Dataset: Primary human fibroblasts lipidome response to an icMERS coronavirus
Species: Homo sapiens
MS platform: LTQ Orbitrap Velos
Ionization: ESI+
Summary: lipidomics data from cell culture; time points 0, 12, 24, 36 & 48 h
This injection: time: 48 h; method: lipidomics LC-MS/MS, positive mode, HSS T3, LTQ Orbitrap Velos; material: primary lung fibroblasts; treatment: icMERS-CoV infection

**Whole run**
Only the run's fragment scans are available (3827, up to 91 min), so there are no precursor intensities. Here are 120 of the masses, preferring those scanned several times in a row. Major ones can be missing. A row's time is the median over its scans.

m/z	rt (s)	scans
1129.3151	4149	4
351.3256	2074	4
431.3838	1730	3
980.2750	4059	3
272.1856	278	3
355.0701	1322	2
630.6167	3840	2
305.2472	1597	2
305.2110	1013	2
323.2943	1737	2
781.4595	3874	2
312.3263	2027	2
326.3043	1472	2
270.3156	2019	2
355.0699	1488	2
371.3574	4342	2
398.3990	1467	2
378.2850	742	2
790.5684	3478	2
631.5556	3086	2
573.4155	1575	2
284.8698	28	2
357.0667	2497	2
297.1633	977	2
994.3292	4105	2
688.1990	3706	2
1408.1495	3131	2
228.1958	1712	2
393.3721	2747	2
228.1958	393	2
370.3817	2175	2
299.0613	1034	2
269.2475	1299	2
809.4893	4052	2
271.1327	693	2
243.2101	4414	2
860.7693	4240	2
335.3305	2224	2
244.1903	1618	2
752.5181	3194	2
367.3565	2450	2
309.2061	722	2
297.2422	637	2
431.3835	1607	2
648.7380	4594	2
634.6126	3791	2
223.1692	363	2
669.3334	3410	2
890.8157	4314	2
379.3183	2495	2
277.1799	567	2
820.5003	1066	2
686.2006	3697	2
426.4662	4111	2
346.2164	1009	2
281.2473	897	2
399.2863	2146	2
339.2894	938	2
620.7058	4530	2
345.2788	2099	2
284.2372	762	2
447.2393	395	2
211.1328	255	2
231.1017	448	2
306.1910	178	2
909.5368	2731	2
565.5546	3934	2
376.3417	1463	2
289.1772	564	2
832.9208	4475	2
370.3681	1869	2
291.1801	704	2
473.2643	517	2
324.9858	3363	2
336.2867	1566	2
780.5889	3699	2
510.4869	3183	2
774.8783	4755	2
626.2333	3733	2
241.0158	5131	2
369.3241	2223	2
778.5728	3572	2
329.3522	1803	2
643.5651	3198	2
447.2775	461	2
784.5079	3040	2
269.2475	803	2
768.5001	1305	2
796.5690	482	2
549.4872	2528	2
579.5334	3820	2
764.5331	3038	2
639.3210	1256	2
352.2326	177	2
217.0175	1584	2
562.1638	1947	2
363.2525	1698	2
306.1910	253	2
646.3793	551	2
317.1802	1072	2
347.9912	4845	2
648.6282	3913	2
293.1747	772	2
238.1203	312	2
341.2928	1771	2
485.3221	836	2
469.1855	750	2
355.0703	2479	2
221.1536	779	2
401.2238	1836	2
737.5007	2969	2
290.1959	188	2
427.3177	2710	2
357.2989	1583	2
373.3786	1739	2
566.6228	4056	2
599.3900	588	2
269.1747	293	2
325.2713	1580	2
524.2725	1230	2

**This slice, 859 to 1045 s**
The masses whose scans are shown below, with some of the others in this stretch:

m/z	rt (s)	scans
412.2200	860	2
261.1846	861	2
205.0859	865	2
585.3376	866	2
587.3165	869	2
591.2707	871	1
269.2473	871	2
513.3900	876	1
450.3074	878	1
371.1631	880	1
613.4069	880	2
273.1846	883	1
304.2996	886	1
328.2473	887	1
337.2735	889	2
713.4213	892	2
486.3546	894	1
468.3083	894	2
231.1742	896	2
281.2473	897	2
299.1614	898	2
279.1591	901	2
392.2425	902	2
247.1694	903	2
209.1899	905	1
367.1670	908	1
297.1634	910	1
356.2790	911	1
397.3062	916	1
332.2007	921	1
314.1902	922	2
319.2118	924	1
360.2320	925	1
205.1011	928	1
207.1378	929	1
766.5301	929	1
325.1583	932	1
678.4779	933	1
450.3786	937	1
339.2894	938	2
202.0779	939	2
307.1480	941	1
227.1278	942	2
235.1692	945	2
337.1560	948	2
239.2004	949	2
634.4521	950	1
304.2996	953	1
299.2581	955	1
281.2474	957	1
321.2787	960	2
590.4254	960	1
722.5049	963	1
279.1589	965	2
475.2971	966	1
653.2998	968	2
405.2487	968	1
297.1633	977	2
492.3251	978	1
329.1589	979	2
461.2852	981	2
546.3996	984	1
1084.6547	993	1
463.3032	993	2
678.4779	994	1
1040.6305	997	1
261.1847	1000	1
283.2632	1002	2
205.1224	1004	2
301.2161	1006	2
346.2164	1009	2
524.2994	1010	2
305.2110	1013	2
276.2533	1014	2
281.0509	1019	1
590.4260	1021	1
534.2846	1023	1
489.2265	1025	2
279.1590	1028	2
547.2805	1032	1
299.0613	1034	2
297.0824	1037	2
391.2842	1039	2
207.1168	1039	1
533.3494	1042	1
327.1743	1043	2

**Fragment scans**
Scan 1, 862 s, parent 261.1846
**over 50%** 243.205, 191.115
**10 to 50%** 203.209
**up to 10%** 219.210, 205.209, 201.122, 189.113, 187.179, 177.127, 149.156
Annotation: Ion formula C17H25O2+; adduct and structure open. This scan alone may not settle the call. Some main peaks are unassigned, so the spectrum may be mixed.

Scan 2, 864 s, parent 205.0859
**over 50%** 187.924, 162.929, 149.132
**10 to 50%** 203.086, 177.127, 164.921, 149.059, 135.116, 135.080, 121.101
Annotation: Best ion formula, uncertain: C12H13O3+. This spectrum alone may not be enough to confirm it.

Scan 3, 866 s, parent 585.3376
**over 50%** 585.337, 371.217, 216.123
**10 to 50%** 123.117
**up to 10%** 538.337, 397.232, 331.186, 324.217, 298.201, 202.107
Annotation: Formula candidates: C29H49N2O10+ 0.50. Low-mass fragments fit 123.117 C9H15+.

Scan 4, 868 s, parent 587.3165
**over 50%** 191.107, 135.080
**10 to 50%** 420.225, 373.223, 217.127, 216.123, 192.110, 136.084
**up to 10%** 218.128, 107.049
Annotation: Low-mass fragments fit 135.080 C9H11O+, 107.049 C7H7O+.

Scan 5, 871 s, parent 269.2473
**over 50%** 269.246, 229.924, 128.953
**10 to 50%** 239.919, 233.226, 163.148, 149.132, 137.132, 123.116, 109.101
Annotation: Likely formula C17H32O2 ([M+H]+, ion C17H33O2+).

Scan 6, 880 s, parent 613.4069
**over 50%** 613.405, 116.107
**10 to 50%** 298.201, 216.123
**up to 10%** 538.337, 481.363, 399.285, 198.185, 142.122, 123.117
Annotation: Likely formula C32H56N2O9 ([M+H]+, ion C32H57N2O9+).
Annotated peaks: 613.405: C32H57N2O9+ precursor; 538.337: C29H48NO8+; 481.363: C27H49N2O5+; 399.285: C21H39N2O5+; 298.201: C16H28NO4+; 216.123: C10H18NO4+; 198.185: C12H24NO+; 142.122: C8H16NO+; 123.117: C9H15+; 116.107: C6H14NO+

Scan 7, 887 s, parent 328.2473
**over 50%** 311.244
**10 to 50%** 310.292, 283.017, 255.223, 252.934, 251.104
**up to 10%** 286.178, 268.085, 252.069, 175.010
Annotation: Best ion formula, uncertain: C18H34NO4+. Some main peaks are unassigned, so the spectrum may be mixed.

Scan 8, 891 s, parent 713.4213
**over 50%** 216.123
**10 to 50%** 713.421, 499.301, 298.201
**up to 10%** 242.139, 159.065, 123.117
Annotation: Best ion formula, uncertain: C36H61N2O12+.
Annotated peaks: 713.421: C36H61N2O12+ precursor; 499.301: C25H43N2O8+; 298.201: C16H28NO4+; 242.139: C12H20NO4+; 216.123: C10H18NO4+; 159.065: C7H11O4+; 123.117: C9H15+

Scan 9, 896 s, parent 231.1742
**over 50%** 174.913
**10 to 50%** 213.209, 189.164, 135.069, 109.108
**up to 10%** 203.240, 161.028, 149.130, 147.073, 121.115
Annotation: Ion formula C16H23O+; adduct and structure open. This scan alone may not settle the call. Some main peaks are unassigned, so the spectrum may be mixed.

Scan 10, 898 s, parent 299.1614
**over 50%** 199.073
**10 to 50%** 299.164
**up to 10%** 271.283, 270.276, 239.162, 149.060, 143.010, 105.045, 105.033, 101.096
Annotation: [M+H]+ of C12H27O6P; best candidate, uncertain: Bis(2-butoxyethyl) hydrogen phosphate, CCCCOCCOP(=O)(O)OCCOCCCC. Likely class: Organic phosphoric acids and derivatives.
Chance of each structure for C12H27O6P [M+H]+: Bis(2-butoxyethyl) hydrogen phosphate, CCCCOCCOP(=O)(O)OCCOCCCC (51%); bis(1-butoxyethyl) hydrogen phosphate, CCCCOC(C)OP(=O)(O)OC(C)OCCCC (3%); other (46%)
Annotated peaks: 299.164: C12H28O6P+ precursor; 199.073: C6H16O5P+; 149.060: C9H9O2+; 143.010: C2H8O5P+; 101.096: C6H13O+

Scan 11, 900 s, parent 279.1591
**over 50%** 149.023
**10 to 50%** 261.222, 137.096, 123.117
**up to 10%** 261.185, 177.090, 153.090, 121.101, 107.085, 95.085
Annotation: Likely formula C16H22O4 ([M+H]+, ion C16H23O4+).
Chance of each structure for C16H22O4 [M+H]+: Dibutyl phthalate, CCCCOC(=O)c1ccccc1C(=O)OCCCC (10%); other (90%)
Annotated peaks: 177.090: C11H13O2+; 153.090: C9H13O2+; 149.023: C8H5O3+; 137.096: C9H13O+; 123.117: C9H15+; 121.101: C9H13+; 107.085: C8H11+; 95.085: C7H11+

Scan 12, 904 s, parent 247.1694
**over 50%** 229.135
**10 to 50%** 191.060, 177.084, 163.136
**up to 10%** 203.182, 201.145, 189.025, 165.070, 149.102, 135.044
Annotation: Ion formula C16H23O2+; adduct and structure open. This scan alone may not settle the call. Some main peaks are unassigned, so the spectrum may be mixed.

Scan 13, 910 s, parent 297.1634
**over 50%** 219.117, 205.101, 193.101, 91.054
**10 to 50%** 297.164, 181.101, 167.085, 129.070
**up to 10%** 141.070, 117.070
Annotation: Ion formula C23H21+; adduct and structure open.
Annotated peaks: 297.164: C23H21+ precursor; 219.117: C17H15+; 205.101: C16H13+; 193.101: C15H13+; 181.101: C14H13+; 167.085: C13H11+; 129.070: C10H9+; 91.054: C7H7+

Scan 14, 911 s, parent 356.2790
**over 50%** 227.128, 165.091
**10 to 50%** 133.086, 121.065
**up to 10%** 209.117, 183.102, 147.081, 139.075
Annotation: Ion formula C20H38NO4+; adduct and structure open.
Annotated peaks: 227.128: C12H19O4+; 165.091: C10H13O2+; 139.075: C8H11O2+; 121.065: C8H9O+

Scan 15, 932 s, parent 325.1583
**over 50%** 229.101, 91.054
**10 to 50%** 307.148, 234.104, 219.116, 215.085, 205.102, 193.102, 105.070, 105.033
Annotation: Best ion formula, uncertain: C24H21O+.
Annotated peaks: 307.148: C24H19+; 234.104: C17H14O+•; 229.101: C18H13+; 219.116: C17H15+; 215.085: C17H11+; 205.102: C16H13+; 193.102: C15H13+; 105.070: C8H9+; 105.033: C7H5O+; 91.054: C7H7+

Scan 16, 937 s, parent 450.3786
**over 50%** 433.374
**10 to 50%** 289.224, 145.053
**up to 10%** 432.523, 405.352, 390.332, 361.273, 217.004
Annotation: Formula candidates: C24H52NO6+ 0.43.

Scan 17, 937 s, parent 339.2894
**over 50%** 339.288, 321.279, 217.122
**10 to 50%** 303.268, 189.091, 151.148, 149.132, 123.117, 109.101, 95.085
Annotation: Ion formula C21H39O3+; adduct and structure open.
Annotated peaks: 339.288: C21H39O3+ precursor; 321.279: C21H37O2+; 303.268: C21H35O+; 151.148: C11H19+; 149.132: C11H17+; 123.117: C9H15+; 109.101: C8H13+; 95.085: C7H11+

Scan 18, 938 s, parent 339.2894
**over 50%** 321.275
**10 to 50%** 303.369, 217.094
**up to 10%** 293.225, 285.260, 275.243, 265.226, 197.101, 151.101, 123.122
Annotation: Ion formula C21H39O3+; adduct and structure open. This scan alone may not settle the call.

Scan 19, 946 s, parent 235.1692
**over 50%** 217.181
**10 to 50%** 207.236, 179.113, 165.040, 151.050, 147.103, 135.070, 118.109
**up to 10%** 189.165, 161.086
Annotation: Ion formula C15H23O2+; adduct and structure open. This scan alone may not settle the call. Some main peaks are unassigned, so the spectrum may be mixed.

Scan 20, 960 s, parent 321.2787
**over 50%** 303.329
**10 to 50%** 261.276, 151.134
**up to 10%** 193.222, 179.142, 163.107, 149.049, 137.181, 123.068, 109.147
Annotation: Ion formula C21H37O2+; adduct and structure open. This scan alone may not settle the call. Some main peaks are unassigned, so the spectrum may be mixed.

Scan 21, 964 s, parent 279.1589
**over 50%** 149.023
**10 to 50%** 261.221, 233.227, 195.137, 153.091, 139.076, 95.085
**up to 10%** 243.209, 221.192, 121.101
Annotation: Likely formula C16H22O4 ([M+H]+, ion C16H23O4+).
Chance of each structure for C16H22O4 [M+H]+: Dibutyl phthalate, CCCCOC(=O)c1ccccc1C(=O)OCCCC (13%); Diisobutyl phthalate, CC(C)COC(=O)c1ccccc1C(=O)OCC(C)C (3%); other (84%)
Annotated peaks: 195.137: C12H19O2+; 153.091: C9H13O2+; 149.023: C8H5O3+; 139.076: C8H11O2+; 121.101: C9H13+; 95.085: C7H11+

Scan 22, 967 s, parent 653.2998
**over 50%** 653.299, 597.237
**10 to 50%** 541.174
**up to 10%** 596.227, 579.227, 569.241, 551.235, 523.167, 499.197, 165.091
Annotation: Losses from the precursor: C4H8 to 597.237. Low-mass fragments fit 165.091 C10H13O2+.

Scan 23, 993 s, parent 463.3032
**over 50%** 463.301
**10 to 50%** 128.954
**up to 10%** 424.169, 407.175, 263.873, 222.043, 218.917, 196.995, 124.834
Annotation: Best ion formula, uncertain: C25H44NaO6+. This ion alone may not settle the call.

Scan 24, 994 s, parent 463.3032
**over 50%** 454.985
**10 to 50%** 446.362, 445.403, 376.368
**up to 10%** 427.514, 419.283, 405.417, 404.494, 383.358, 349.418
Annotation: Best ion formula, uncertain: C25H44NaO6+. This ion alone may not settle the call. Some main peaks are unassigned, so the spectrum may be mixed.

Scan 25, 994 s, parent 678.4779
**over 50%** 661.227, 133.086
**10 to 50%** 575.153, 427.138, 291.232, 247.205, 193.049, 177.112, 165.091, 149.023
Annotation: Ion formula C35H68NO11+; adduct and structure open.
Annotated peaks: 291.232: C19H31O2+; 247.205: C17H27O+; 193.049: C10H9O4+; 177.112: C8H17O4+; 165.091: C10H13O2+; 149.023: C8H5O3+; 133.086: C6H13O3+

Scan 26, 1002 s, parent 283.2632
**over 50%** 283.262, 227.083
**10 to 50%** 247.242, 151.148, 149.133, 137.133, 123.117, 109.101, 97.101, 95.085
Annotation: Likely formula C18H34O2 ([M+H]+, ion C18H35O2+).
Annotated peaks: 283.262: C18H35O2+ precursor; 247.242: C18H31+; 151.148: C11H19+; 149.133: C11H17+; 137.133: C10H17+; 123.117: C9H15+; 109.101: C8H13+; 97.101: C7H13+; 95.085: C7H11+

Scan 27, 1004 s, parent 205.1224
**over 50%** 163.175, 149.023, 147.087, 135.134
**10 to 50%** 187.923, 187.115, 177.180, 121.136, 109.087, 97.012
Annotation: Ion formula C13H17O2+; adduct and structure open. This scan alone may not settle the call. Some main peaks are unassigned, so the spectrum may be mixed.

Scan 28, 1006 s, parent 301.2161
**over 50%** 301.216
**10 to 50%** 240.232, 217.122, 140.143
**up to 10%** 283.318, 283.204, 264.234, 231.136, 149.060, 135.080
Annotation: Likely formula C20H28O2 ([M+H]+, ion C20H29O2+).

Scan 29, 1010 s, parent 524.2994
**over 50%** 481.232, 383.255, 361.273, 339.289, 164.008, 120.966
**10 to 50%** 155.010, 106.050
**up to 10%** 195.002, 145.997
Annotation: Best ion formula, uncertain: C24H47NO9P+.
Annotated peaks: 383.255: C18H40O6P+; 361.273: C23H37O3+; 339.289: C21H39O3+; 155.010: C3H8O5P+; 106.050: C3H8NO3+

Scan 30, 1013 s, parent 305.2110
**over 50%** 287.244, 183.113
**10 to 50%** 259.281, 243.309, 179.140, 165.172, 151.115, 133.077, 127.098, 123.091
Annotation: Ion formula C19H29O3+; adduct and structure open. This scan alone may not settle the call. Some main peaks are unassigned, so the spectrum may be mixed.

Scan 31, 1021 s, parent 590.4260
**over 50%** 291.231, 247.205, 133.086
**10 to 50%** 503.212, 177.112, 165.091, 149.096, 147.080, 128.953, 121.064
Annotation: Tentatively CCCCCCCCCc1ccc(OCCOCCOCCOCCOCCOCCOCCOCCO)cc1 or a related isomer (C31H56O9, [M+NH4]+).
Chance of each structure for C31H56O9 [M+NH4]+: CCCCCCCCCc1ccc(OCCOCCOCCOCCOCCOCCOCCOCCO)cc1 (22%); CCCCCCC(C)(C)c1ccc(OCCOCCOCCOCCOCCOCCOCCOCCO)cc1 (8%); CCCCC(CCCC)c1ccc(OCCOCCOCCOCCOCCOCCOCCOCCO)cc1 (4%); CCC(C)CCC(CC)c1ccc(OCCOCCOCCOCCOCCOCCOCCOCCO)cc1 (4%); other (62%)
Annotated peaks: 291.231: C19H31O2+; 247.205: C17H27O+; 165.091: C10H13O2+; 149.096: C10H13O+; 147.080: C10H11O+; 121.064: C8H9O+

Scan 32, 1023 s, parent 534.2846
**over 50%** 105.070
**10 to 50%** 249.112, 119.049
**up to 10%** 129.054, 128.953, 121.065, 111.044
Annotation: Formula candidates: C32H40NO6+ 0.73. Assuming C32H40NO6+: assigned product ions: 249.112 C14H17O4+, 129.054 C6H9O3+, 121.065 C8H9O+, 119.049 C8H7O+, 105.070 C8H9+.

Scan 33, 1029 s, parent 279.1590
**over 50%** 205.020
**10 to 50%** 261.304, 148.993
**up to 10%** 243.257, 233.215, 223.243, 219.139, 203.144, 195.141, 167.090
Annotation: Ion formula C16H23O4+; adduct and structure open. This scan alone may not settle the call. Some main peaks are unassigned, so the spectrum may be mixed.

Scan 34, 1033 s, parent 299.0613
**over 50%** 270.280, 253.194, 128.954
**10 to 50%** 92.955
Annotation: Best ion formula, uncertain: C12H16N2O3PS+.

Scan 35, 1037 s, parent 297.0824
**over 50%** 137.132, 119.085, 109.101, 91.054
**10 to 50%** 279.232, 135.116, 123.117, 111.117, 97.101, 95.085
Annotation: Low-mass fragments fit 119.085 C9H11+, 95.085 C7H11+, 91.054 C7H7+.

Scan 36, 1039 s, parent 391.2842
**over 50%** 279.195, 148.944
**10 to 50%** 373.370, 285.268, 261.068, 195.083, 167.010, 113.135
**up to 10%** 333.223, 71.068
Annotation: Best ion formula, uncertain: C24H39O4+. Some main peaks are unassigned, so the spectrum may be mixed.

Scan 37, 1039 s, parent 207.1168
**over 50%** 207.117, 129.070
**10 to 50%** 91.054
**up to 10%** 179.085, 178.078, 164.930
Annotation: Ion formula C16H15+; adduct and structure open.
Annotated peaks: 207.117: C16H15+ precursor; 179.085: C14H11+; 178.078: C14H10+•; 129.070: C10H9+; 91.054: C7H7+

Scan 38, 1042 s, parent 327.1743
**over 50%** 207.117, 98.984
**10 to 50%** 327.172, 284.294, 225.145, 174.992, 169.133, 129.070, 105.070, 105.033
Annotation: Best ion formula, uncertain: C24H23O+.

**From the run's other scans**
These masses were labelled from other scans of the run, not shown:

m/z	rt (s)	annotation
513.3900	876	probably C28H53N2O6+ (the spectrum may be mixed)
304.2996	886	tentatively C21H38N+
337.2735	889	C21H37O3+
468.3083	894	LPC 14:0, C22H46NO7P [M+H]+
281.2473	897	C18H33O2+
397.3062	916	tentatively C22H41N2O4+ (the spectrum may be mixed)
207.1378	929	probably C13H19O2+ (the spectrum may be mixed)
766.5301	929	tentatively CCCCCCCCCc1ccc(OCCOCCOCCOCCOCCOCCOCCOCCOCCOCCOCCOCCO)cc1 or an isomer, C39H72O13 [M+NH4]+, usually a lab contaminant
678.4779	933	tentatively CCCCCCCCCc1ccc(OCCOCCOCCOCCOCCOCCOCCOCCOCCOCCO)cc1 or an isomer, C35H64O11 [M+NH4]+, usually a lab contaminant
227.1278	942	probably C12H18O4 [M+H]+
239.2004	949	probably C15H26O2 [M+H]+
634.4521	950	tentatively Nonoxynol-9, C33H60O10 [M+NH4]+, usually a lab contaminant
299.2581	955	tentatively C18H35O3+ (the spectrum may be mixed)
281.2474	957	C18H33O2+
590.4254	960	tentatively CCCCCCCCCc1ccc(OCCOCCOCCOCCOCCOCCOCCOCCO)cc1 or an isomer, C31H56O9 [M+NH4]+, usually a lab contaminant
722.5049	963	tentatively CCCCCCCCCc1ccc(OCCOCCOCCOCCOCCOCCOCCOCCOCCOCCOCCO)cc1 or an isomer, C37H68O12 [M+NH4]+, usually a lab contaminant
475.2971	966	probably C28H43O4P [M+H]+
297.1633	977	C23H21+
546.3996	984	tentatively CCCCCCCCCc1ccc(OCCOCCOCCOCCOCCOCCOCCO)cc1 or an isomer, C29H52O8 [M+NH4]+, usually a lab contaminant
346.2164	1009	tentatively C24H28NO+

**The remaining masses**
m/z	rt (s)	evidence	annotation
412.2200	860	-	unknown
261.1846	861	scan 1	probably C17H25O2+ (the spectrum may be mixed)
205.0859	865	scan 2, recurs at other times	tentatively C12H13O3+ (perhaps background, or a peak's tail)
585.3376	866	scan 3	unknown
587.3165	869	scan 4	unknown
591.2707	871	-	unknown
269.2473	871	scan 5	probably C17H32O2 [M+H]+
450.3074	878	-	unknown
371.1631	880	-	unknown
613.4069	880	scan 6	probably C32H56N2O9 [M+H]+
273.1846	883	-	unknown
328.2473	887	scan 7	tentatively C18H34NO4+ (the spectrum may be mixed)
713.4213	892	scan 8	tentatively C36H61N2O12+
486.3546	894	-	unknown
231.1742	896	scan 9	probably C16H23O+ (the spectrum may be mixed)
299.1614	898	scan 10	tentatively Bis(2-butoxyethyl) hydrogen phosphate, C12H27O6P [M+H]+, usually a lab contaminant
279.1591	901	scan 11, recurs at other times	probably C16H22O4 [M+H]+ (perhaps background, or a peak's tail)
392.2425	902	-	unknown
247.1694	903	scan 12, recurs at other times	probably C16H23O2+ (the spectrum may be mixed) (perhaps background, or a peak's tail)
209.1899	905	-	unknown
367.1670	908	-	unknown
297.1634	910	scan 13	C23H21+
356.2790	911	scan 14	C20H38NO4+
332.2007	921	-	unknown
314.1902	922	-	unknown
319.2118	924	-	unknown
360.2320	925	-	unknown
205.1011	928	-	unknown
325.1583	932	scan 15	tentatively C24H21O+
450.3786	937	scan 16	unknown
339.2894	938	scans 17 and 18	C21H39O3+
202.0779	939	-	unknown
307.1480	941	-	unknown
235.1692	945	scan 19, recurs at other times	probably C15H23O2+ (the spectrum may be mixed) (perhaps background, or a peak's tail)
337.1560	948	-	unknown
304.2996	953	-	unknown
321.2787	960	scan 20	probably C21H37O2+ (the spectrum may be mixed)
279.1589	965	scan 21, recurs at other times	probably C16H22O4 [M+H]+ (perhaps background, or a peak's tail)
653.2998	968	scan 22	unknown
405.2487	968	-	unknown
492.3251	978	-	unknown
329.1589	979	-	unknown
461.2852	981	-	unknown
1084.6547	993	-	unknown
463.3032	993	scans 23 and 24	tentatively C25H44NaO6+
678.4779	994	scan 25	C35H68NO11+, in a PEG-type series, so probably a contaminant
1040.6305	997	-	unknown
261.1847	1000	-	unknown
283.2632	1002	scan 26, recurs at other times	probably C18H34O2 [M+H]+ (perhaps background, or a peak's tail)
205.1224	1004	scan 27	probably C13H17O2+ (the spectrum may be mixed)
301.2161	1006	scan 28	probably C20H28O2 [M+H]+
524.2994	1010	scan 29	tentatively C24H47NO9P+
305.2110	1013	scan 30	probably C19H29O3+ (the spectrum may be mixed)
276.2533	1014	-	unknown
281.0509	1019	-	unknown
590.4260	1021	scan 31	tentatively CCCCCCCCCc1ccc(OCCOCCOCCOCCOCCOCCOCCOCCO)cc1 or an isomer, C31H56O9 [M+NH4]+, usually a lab contaminant
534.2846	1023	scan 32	unknown
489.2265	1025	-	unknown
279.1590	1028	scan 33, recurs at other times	probably C16H23O4+ (the spectrum may be mixed) (perhaps background, or a peak's tail)
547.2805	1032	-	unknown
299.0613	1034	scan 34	tentatively C12H16N2O3PS+
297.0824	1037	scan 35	unknown
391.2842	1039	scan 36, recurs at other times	tentatively C24H39O4+ (the spectrum may be mixed) (perhaps background, or a peak's tail)
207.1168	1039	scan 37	C16H15+
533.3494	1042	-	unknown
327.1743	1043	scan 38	tentatively C24H23O+